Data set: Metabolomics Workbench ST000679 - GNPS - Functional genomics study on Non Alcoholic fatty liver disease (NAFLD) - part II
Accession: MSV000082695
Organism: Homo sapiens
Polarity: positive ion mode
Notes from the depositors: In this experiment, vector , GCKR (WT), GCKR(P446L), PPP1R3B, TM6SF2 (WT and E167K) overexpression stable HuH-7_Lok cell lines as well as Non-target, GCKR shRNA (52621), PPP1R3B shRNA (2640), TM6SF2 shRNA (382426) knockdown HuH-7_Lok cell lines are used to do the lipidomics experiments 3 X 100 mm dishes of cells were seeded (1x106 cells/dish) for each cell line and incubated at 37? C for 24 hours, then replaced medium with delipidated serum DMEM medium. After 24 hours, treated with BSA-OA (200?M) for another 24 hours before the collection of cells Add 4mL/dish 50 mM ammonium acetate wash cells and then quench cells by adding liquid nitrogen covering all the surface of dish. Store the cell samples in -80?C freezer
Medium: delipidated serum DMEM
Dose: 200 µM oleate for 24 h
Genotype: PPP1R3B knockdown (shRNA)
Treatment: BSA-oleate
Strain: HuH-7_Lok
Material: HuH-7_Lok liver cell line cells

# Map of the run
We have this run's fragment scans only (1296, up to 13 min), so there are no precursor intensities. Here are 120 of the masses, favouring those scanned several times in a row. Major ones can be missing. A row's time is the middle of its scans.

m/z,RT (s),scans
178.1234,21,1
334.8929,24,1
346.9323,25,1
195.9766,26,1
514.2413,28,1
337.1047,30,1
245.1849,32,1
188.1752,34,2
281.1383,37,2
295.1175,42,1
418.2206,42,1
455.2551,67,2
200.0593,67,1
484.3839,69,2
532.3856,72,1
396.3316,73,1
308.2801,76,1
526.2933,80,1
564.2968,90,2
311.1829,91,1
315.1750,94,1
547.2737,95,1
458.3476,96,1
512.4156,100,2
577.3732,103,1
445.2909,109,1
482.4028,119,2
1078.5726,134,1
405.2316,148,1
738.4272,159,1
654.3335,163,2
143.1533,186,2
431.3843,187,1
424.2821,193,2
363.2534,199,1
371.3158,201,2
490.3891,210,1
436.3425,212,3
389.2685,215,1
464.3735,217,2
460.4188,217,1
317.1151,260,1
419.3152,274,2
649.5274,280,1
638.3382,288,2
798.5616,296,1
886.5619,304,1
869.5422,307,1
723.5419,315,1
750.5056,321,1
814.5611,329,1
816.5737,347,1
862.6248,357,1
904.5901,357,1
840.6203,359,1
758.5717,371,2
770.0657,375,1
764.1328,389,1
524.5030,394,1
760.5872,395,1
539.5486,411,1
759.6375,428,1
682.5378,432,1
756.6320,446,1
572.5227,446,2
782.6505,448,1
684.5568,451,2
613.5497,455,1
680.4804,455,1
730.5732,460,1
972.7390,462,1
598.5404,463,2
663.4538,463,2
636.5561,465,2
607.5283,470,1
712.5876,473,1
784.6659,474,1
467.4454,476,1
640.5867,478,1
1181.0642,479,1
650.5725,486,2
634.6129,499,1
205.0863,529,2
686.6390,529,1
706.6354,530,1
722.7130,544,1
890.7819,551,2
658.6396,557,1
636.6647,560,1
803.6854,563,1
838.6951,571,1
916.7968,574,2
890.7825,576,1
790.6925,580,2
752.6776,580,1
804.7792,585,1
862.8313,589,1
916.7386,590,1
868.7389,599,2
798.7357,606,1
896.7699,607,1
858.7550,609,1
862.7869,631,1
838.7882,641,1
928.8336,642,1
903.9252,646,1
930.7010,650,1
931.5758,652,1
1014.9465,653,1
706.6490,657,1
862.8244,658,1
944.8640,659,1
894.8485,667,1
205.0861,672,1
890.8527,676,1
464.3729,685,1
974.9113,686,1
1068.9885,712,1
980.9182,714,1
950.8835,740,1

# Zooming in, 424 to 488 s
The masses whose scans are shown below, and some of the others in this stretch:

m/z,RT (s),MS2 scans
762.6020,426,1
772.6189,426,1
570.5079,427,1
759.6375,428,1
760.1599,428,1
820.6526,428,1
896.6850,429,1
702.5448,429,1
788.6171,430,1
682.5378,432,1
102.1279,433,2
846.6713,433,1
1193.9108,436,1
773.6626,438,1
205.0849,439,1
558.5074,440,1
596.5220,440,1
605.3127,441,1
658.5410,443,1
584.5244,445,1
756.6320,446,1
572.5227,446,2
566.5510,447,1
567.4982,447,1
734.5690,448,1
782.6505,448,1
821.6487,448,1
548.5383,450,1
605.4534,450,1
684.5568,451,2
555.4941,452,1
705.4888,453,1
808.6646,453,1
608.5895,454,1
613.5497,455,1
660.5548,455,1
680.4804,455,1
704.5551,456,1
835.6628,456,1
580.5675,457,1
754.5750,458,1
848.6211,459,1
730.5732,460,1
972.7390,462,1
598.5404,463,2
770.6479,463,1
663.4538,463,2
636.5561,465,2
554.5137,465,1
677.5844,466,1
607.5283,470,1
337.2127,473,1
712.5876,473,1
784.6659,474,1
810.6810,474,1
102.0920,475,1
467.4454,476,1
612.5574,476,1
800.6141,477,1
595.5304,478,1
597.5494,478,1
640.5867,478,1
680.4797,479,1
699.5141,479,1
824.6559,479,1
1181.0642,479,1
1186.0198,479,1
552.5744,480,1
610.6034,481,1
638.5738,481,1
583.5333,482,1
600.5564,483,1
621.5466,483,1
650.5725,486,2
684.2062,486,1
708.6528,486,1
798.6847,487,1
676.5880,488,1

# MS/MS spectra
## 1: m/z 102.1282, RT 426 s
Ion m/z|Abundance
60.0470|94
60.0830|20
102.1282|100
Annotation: Tentative composition C6H16N+.

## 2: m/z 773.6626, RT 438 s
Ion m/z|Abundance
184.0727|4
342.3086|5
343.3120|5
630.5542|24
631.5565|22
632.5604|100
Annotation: Tentative composition C44H89N2O8+. Another ion of the same compound would help confirm this. Confidence 0.56.
Annotated peaks:
343.3120 = C23H39N2+

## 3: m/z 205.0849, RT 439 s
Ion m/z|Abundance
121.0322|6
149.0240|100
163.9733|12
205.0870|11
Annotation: Likely Monobutyl phthalate, CCCCOC(=O)c1ccccc1C(=O)O or a close isomer (C12H14O4, [M+H-H2O]+). Confidence 0.82.
Annotated peaks:
205.0870 = precursor
149.0240 = C8H5O3+ loss of C4H8
Chance of each structure for C12H14O4 [M+H-H2O]+:
Monobutyl phthalate, CCCCOC(=O)c1ccccc1C(=O)O, p=39%
not listed, p=61%

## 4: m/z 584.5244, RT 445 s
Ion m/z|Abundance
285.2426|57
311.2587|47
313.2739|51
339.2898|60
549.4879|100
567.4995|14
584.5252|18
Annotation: Fragments are those of a diacylglycerol. Mass fits DG 32:1, C35H66O5, as [M+NH4]+.
Annotated peaks:
584.5252 = precursor
567.4995 = C35H67O5+ loss of NH3
549.4879 = C35H65O4+ loss of H2O + NH3
339.2898 = C21H39O3+
313.2739 = C19H37O3+
311.2587 = C19H35O3+
285.2426 = C17H33O3+

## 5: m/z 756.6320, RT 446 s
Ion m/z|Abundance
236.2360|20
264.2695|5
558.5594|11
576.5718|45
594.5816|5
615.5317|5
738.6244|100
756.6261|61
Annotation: Losses from the precursor: H2O to 738.6244, C6H12O6 to 576.5718.

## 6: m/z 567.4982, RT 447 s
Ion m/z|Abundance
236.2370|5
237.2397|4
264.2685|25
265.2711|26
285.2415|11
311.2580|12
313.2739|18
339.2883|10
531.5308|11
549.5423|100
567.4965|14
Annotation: Appears at about the same time as scan 4, and together they fit one molecule, C35H66O5, as [M+NH4]+ there and [M+H]+ here. So this ion is probably C35H67O5+.

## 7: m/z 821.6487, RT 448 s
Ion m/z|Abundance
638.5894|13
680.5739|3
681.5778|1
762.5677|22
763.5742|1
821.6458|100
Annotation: The ion is C46H91N2NaO6P+.

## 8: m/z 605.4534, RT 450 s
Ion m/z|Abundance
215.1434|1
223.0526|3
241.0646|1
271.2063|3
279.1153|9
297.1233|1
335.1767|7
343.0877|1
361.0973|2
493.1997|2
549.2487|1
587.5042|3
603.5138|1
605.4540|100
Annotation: Tentative composition C35H66KO5+. Another ion of the same compound would help confirm this.

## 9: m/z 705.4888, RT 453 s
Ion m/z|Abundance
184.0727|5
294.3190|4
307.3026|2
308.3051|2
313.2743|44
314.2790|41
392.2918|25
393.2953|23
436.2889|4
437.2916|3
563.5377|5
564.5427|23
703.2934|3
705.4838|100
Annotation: Tentative composition C43H70KO5+. Another ion of the same compound would help confirm this.

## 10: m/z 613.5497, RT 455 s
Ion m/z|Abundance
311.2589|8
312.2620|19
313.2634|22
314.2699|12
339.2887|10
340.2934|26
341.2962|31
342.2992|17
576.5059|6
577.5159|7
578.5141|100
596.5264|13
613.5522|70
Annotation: Tentative composition C36H73N2O5+. Another ion of the same compound would help confirm this. Confidence 0.81.
Annotated peaks:
613.5522 = precursor
596.5264 = C36H70NO5+ loss of NH3
578.5141 = C36H68NO4+ loss of H2O + NH3
342.2992 = C20H40NO3+
339.2887 = C21H39O3+
314.2699 = C18H36NO3+
313.2634 = C21H33N2+
311.2589 = C19H35O3+

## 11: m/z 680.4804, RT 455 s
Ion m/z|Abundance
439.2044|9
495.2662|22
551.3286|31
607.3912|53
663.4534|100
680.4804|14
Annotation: [M+NH4]+ of C42H63O4P, probably Tris(2,4-di-tert-butylphenyl)phosphate, CC(C)(C)c1ccc(OP(=O)(Oc2ccc(C(C)(C)C)cc2C(C)(C)C)Oc2ccc(C(C)(C)C)cc2C(C)(C)C)c(C(C)(C)C)c1. Confidence 0.73. Class: Organic phosphoric acids and derivatives.
Annotated peaks:
680.4804 = precursor
663.4534 = C42H64O4P+ loss of NH3
607.3912 = C38H56O4P+ loss of C4H11N
551.3286 = C34H48O4P+ loss of C8H19N
495.2662 = C30H40O4P+ loss of C12H27N
439.2044 = C26H32O4P+
Chance of each structure for C42H63O4P [M+NH4]+:
Tris(2,4-di-tert-butylphenyl)phosphate, CC(C)(C)c1ccc(OP(=O)(Oc2ccc(C(C)(C)C)cc2C(C)(C)C)Oc2ccc(C(C)(C)C)cc2C(C)(C)C)c(C(C)(C)C)c1, p=73%
tris(3,5-ditert-butylphenyl) phosphate, CC(C)(C)c1cc(OP(=O)(Oc2cc(C(C)(C)C)cc(C(C)(C)C)c2)Oc2cc(C(C)(C)C)cc(C(C)(C)C)c2)cc(C(C)(C)C)c1, p=4%
not listed, p=23%

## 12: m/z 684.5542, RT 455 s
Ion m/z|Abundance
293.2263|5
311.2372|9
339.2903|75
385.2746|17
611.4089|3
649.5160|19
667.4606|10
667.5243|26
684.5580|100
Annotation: Level 3: DG 18:1_22:6 | C43H70O5 | [M+NH4]+.
Annotated peaks:
684.5580 = precursor
649.5160 = C43H69O4+ loss of H2O + NH3
385.2746 = C25H37O3+
339.2903 = C21H39O3+
311.2372 = C22H31O+
293.2263 = C22H29+

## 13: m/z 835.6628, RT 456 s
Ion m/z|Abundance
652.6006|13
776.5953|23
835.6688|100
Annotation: Probably SM 42:2;O2, C47H93N2O6P, as [M+Na]+. Confidence 0.81.
Annotated peaks:
835.6688 = precursor
776.5953 = C44H84NNaO6P+ loss of C3H9N

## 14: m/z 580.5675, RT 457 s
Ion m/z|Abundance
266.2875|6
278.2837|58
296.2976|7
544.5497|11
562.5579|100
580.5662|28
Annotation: A weak lead: Cer 37:1;O2, C37H73NO3, [M+H]+. Confidence 0.57.
Annotated peaks:
580.5662 = precursor
562.5579 = C37H72NO2+ loss of H2O
278.2837 = C19H36N+

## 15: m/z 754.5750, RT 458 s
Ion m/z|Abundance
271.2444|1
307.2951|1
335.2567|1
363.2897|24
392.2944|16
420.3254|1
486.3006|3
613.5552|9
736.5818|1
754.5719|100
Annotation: A weak lead: PE O-38:4, C43H80NO7P, [M+H]+. Confidence 0.59.
Annotated peaks:
754.5719 = precursor
613.5552 = C41H73O3+ loss of C2H8NO4P
486.3006 = C25H45NO6P+
420.3254 = C22H47NO4P+
363.2897 = C23H39O3+
335.2567 = C21H35O3+

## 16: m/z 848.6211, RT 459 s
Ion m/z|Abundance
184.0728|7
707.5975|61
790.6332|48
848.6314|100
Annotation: Tentative composition C49H87NO8P+. Confidence 0.88. Class: Glycerophospholipids.
Annotated peaks:
707.5975 = C47H79O4+ loss of C2H8NO4P
184.0728 = C5H15NO4P+

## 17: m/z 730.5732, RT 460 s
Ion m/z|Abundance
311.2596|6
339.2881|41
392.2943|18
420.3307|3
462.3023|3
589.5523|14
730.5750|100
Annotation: A weak lead: PE O-36:2, C41H80NO7P, [M+H]+. Confidence 0.53.
Annotated peaks:
730.5750 = precursor
589.5523 = C39H73O3+ loss of C2H8NO4P
339.2881 = C21H39O3+
311.2596 = C19H35O3+

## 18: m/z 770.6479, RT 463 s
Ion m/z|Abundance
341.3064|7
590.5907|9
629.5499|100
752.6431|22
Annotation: The ion is C45H88NO8+.

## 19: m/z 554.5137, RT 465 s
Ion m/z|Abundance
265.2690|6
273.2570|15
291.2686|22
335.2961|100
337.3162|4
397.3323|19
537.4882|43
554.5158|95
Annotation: Losses from the precursor: NH3 to 537.4882. Ranked ion formulas (unconfirmed): C34H68NO4+ 0.90. The first would be C34H64O4 as [M+NH4]+. Assuming C34H68NO4+: peaks explained: 537.4882 C34H65O4+, 397.3323 C24H45O4+, 291.2686 C20H35O+, 273.2570 C20H33+.

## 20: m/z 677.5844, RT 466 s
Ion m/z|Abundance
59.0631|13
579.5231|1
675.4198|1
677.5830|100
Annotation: Tentative composition C41H77N2O5+. Another ion of the same compound would help confirm this.

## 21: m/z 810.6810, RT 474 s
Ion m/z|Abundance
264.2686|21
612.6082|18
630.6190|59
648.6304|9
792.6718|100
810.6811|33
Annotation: A weak lead: HexCer 42:2;O2, C48H91NO8, [M+H]+. Confidence 0.55.
Annotated peaks:
810.6811 = precursor
792.6718 = C48H90NO7+ loss of H2O
648.6304 = C42H82NO3+ loss of C6H10O5
630.6190 = C42H80NO2+ loss of C6H12O6
612.6082 = C42H78NO+ loss of C6H14O7
264.2686 = C18H34N+

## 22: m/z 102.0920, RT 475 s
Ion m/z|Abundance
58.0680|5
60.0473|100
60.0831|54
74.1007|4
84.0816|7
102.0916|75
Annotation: Tentative composition C5H12NO+.

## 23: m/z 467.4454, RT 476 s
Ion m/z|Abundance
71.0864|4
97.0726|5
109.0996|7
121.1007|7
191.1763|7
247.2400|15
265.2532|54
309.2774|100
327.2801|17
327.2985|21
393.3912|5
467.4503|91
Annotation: Ranked ion formulas (unconfirmed): C30H59O3+ 0.68. The first would be C30H58O3 as [M+H]+. Assuming C30H59O3+: assigned ions: 309.2774 C20H37O2+, 265.2532 C18H33O+, 121.1007 C9H13+, 71.0864 C5H11+.

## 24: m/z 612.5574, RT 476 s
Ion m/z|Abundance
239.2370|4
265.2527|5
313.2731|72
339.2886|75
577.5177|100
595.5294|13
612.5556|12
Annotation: DG 16:0_18:1, C37H70O5, [M+NH4]+; diacylglycerol by its class-specific fragments.
Annotated peaks:
612.5556 = precursor
595.5294 = C37H71O5+ loss of NH3
577.5177 = C37H69O4+ loss of H2O + NH3
339.2886 = C21H39O3+
313.2731 = C19H37O3+
265.2527 = C18H33O+
239.2370 = C16H31O+

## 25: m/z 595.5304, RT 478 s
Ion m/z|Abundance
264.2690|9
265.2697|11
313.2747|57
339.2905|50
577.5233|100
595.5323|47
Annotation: Appears at about the same time as scan 24, and the two masses fit one molecule, C37H70O5, as [M+NH4]+ there and [M+H]+ here. The ion is then C37H71O5+.

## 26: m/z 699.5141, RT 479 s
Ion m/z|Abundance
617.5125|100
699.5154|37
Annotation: Likely inorganic or metal-containing ion. Confidence 0.80.

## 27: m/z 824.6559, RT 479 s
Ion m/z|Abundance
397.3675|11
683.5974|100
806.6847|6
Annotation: Tentative composition C48H91NO7P+. Confidence 0.66.
Annotated peaks:
683.5974 = C45H79O4+
397.3675 = C25H49O3+

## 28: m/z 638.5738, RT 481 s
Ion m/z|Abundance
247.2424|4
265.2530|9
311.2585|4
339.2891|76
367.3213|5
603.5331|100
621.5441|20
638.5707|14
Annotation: Lipid: DG 18:1_18:1 (C39H72O5, [M+NH4]+).
Annotated peaks:
638.5707 = precursor
621.5441 = C39H73O5+ loss of NH3
603.5331 = C39H71O4+ loss of H2O + NH3
367.3213 = C23H43O3+
339.2891 = C21H39O3+
311.2585 = C19H35O3+
265.2530 = C18H33O+
247.2424 = C18H31+

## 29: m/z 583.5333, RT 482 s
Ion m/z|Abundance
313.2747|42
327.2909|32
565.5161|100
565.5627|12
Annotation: Tentative composition C36H71O5+.
Annotated peaks:
565.5161 = C36H69O4+ loss of H2O
327.2909 = C20H39O3+
313.2747 = C19H37O3+

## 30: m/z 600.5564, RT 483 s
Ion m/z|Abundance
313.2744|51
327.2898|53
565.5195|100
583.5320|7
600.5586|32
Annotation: DG 16:0_17:0, C36H70O5, [M+NH4]+; diacylglycerol by its class-specific fragments.
Annotated peaks:
600.5586 = precursor
583.5320 = C36H71O5+ loss of NH3
565.5195 = C36H69O4+ loss of H2O + NH3
327.2898 = C20H39O3+
313.2744 = C19H37O3+

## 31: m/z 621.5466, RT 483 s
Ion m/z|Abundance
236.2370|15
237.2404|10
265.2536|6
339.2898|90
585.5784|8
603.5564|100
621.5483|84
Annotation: Appears at about the same time as scan 28, and the two masses fit one molecule, C39H72O5, as [M+NH4]+ there and [M+H]+ here. The ion is then C39H73O5+.

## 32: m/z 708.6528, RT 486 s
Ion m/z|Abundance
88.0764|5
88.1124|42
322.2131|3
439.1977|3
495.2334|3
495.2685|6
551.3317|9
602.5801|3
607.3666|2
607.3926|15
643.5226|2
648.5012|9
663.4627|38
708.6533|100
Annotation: Low-mass fragments fit 88.1124 C5H14N+, 88.0764 C4H10NO+.

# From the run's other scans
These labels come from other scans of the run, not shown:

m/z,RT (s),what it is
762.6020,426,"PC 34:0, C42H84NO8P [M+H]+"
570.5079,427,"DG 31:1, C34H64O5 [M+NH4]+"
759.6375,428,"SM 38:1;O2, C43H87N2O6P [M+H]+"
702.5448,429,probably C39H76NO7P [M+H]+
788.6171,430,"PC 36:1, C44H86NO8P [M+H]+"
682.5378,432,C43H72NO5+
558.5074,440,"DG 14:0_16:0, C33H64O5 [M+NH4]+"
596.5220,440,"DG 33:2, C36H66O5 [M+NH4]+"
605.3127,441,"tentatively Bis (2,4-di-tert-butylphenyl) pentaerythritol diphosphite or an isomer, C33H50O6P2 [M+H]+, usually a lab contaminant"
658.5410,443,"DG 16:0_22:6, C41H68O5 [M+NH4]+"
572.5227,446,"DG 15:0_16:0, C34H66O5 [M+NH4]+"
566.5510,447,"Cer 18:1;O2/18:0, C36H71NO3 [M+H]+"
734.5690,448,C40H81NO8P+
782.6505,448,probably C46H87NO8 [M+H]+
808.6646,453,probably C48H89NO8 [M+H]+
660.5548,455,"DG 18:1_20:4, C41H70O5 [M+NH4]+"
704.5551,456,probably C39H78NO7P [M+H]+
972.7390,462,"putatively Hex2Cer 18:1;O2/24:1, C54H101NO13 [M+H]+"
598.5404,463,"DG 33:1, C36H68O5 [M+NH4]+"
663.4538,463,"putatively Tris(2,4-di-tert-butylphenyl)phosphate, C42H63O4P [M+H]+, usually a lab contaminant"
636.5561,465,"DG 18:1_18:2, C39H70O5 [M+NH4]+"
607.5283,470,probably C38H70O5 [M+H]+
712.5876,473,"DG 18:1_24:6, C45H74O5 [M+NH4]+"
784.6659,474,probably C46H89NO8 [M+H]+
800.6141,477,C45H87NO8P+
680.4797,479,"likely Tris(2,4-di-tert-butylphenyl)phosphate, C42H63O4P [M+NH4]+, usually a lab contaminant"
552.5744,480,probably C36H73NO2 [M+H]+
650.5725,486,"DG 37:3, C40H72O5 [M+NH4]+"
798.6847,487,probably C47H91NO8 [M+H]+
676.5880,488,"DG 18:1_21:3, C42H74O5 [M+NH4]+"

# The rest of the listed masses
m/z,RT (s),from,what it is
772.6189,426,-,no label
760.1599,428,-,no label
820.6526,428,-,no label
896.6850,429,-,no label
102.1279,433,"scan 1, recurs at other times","tentatively C6H16N+ (perhaps background, or a peak's tail)"
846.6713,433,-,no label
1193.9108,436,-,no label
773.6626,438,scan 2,tentatively C44H89N2O8+
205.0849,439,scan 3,"likely Monobutyl phthalate or an isomer, C12H14O4 [M+H-H2O]+, usually a lab contaminant"
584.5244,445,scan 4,"DG 32:1, C35H66O5 [M+NH4]+"
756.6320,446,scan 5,no label
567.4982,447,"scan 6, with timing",probably [M+H]+ of the molecule that gives 584.5244 (DG 32:1)
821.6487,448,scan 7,probably C46H91N2NaO6P+
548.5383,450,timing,probably [M+H-H2O]+ of the molecule that gives 566.5510 (Cer 18:1;O2/18:0)
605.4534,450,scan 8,tentatively C35H66KO5+
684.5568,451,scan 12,"DG 18:1_22:6, C43H70O5 [M+NH4]+"
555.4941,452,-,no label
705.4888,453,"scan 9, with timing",probably [M+K]+ of the molecule that gives 684.5568 (DG 18:1_22:6)
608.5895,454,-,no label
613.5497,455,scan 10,tentatively C36H73N2O5+
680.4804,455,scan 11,"likely Tris(2,4-di-tert-butylphenyl)phosphate, C42H63O4P [M+NH4]+, usually a lab contaminant"
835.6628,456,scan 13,"likely SM 42:2;O2, C47H93N2O6P [M+Na]+"
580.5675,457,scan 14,"tentatively Cer 37:1;O2, C37H73NO3 [M+H]+"
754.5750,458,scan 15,"tentatively PE O-38:4, C43H80NO7P [M+H]+"
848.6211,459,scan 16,tentatively C49H87NO8P+
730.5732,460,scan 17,"tentatively PE O-36:2, C41H80NO7P [M+H]+"
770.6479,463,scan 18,probably C45H88NO8+
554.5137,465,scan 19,no label
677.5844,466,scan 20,tentatively C41H77N2O5+
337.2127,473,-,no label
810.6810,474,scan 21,"tentatively HexCer 42:2;O2, C48H91NO8 [M+H]+"
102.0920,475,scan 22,tentatively C5H12NO+
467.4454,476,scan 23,no label
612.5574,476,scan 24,"DG 16:0_18:1, C37H70O5 [M+NH4]+"
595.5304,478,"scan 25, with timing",probably [M+H]+ of the molecule that gives 612.5574 (DG 16:0_18:1)
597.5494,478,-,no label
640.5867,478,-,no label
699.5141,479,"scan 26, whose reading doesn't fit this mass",no label
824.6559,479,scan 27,tentatively C48H91NO7P+
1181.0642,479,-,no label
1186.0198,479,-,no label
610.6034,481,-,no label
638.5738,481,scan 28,"DG 18:1_18:1, C39H72O5 [M+NH4]+"
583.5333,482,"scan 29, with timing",probably [M+H]+ of the molecule that gives 600.5564 (DG 16:0_17:0)
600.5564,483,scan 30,"DG 16:0_17:0, C36H70O5 [M+NH4]+"
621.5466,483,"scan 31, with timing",probably [M+H]+ of the molecule that gives 638.5738 (DG 18:1_18:1)
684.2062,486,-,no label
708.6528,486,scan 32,no label

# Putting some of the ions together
- At 445 s, 2 masses probably come from one molecule, DG 32:1 (C35H66O5): 584.5244 [M+NH4]+ and 567.4982 [M+H]+.
- At 447 s, 2 masses probably come from one molecule, Cer 18:1;O2/18:0 (C36H71NO3): 566.5510 [M+H]+ and 548.5383 [M+H-H2O]+.
- At 451 s, 2 masses probably come from one molecule, DG 18:1_22:6 (C43H70O5): 684.5568 [M+NH4]+ and 705.4888 [M+K]+.
- At 476 s, 2 masses probably come from one molecule, DG 16:0_18:1 (C37H70O5): 612.5574 [M+NH4]+ and 595.5304 [M+H]+.
- At 481 s, 2 masses probably come from one molecule, DG 18:1_18:1 (C39H72O5): 638.5738 [M+NH4]+ and 621.5466 [M+H]+.
- At 483 s, 2 masses probably come from one molecule, DG 16:0_17:0 (C36H70O5): 600.5564 [M+NH4]+ and 583.5333 [M+H]+.